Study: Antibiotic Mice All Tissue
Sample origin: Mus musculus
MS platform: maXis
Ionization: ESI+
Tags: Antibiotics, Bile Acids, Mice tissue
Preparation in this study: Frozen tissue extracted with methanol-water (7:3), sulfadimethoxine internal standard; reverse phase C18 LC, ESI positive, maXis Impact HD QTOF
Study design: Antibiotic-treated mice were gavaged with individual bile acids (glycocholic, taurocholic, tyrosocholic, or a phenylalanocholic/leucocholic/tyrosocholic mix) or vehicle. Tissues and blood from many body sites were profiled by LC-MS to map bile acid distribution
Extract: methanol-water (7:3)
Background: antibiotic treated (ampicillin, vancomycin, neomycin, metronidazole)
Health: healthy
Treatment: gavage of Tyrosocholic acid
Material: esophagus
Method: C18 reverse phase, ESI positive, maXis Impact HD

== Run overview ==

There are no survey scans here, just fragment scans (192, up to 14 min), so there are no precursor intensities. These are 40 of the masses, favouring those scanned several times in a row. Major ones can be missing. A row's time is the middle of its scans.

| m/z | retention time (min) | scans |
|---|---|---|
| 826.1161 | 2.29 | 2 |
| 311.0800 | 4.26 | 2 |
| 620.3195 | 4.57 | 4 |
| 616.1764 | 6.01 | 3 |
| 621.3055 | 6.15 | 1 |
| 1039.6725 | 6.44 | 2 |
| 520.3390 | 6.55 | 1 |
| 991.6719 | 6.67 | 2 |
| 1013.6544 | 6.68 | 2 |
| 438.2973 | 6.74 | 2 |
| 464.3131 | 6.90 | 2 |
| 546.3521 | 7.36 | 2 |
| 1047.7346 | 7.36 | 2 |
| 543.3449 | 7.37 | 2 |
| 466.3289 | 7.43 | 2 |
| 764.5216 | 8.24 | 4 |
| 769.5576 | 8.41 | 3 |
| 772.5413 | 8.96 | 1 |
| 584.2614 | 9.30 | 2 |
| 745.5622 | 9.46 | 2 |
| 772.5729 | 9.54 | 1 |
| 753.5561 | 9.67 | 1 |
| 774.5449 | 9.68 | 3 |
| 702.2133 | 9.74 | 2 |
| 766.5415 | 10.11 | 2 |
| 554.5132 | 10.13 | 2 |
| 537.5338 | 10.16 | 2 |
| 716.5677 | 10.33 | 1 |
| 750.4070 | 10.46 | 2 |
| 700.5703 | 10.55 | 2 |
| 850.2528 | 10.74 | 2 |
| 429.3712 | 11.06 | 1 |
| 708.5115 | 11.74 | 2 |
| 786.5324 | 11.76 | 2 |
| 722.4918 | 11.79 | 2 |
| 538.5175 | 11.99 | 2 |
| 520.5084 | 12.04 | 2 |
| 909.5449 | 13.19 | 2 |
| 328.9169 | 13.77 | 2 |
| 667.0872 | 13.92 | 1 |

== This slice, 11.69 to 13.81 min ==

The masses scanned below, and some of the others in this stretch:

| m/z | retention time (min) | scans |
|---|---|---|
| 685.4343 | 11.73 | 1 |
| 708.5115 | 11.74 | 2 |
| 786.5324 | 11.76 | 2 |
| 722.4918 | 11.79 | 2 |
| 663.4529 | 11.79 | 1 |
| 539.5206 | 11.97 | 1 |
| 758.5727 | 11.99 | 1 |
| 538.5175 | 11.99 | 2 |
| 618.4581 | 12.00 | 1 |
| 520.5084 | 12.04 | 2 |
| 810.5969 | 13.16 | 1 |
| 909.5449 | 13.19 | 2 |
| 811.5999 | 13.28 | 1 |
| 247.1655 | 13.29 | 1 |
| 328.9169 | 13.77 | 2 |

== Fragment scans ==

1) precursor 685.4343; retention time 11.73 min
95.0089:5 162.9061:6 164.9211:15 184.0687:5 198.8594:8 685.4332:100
Ion formula C42H63NaO4P+; adduct and structure open. Another ion of the same compound would help confirm this.

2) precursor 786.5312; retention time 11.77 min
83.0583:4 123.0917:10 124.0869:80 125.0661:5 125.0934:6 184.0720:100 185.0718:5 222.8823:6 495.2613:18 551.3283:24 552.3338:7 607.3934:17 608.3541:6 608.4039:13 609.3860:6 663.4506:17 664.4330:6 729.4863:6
Tentative composition C42H77NO10P+. This scan alone may not settle the call.

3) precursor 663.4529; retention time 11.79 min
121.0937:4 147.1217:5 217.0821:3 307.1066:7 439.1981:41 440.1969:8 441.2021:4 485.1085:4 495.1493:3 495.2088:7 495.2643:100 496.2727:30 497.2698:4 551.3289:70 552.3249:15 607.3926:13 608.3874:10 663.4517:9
Likely Tris(2,4-di-tert-butylphenyl)phosphate, CC(C)(C)c1ccc(OP(=O)(Oc2ccc(C(C)(C)C)cc2C(C)(C)C)Oc2ccc(C(C)(C)C)cc2C(C)(C)C)c(C(C)(C)C)c1 (C42H63O4P, [M+H]+).
Annotated peaks: 663.4517 C42H64O4P+ (precursor); 607.3926 C38H56O4P+ (loss of C4H8); 551.3289 C34H48O4P+; 496.2727 C30H41O4P+•; 495.2643 C30H40O4P+
Candidates for C42H63O4P [M+H]+, with the chance of each: Tris(2,4-di-tert-butylphenyl)phosphate, CC(C)(C)c1ccc(OP(=O)(Oc2ccc(C(C)(C)C)cc2C(C)(C)C)Oc2ccc(C(C)(C)C)cc2C(C)(C)C)c(C(C)(C)C)c1 (0.83); not listed (0.17)

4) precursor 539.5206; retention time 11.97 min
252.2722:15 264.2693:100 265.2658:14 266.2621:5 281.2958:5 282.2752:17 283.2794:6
Likely the lipid Cer 34:1;O2 (C34H67NO3, [M+H]+). What was isolated is the M+1 isotope of that ion.

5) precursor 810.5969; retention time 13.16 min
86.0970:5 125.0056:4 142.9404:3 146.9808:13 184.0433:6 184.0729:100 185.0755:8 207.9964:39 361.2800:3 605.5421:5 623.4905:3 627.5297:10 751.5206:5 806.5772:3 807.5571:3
Tentative composition C46H85NO8P+.
Annotated peaks: 86.0970 C5H12N+

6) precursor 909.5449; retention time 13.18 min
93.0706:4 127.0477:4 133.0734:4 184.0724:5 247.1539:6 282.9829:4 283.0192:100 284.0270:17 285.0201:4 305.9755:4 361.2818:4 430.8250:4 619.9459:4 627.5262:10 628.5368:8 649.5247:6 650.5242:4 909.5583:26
A weak lead: PI 38:4, C47H83O13P, [M+Na]+.
Annotated peaks: 247.1539 C12H23O5+; 93.0706 C7H9+

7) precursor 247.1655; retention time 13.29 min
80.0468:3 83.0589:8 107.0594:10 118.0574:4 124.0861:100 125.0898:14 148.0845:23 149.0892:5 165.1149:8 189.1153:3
Tentative composition C12H19N6+. This scan alone may not settle the call.
Annotated peaks: 124.0861 C6H10N3+; 107.0594 C6H7N2+

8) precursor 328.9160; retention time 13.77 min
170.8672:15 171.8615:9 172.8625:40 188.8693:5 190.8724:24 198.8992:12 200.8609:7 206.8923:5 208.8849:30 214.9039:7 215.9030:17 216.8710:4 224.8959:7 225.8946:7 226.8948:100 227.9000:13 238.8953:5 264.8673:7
Reads as inorganic or metal-containing ion.

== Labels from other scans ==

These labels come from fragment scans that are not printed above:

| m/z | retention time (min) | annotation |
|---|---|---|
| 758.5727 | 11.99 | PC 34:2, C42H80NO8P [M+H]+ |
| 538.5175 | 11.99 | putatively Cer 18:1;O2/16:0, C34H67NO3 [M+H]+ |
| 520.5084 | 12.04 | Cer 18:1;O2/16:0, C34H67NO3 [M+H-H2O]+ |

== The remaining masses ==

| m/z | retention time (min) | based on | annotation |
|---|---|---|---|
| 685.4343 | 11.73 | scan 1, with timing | probably [M+Na]+ of the molecule that gives 663.4529 (likely Tris(2,4-di-tert-butylphenyl)phosphate), usually a lab contaminant |
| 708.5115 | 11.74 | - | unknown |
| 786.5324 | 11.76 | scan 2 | tentatively C42H77NO10P+ |
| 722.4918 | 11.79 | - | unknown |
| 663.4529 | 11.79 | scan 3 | likely Tris(2,4-di-tert-butylphenyl)phosphate, C42H63O4P [M+H]+, usually a lab contaminant |
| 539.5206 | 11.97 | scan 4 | perhaps an isotope peak of C34H68NO3+ |
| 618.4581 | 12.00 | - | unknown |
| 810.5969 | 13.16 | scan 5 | tentatively C46H85NO8P+ |
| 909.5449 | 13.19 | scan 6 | tentatively PI 38:4, C47H83O13P [M+Na]+ |
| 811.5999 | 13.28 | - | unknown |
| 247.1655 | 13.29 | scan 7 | tentatively C12H19N6+ |
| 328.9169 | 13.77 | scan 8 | probably an inorganic or metal-containing ion |

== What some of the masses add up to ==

- At 11.79 min, 2 masses probably come from one molecule, likely Tris(2,4-di-tert-butylphenyl)phosphate (C42H63O4P), usually a lab contaminant: 663.4529 [M+H]+ and 685.4343 [M+Na]+.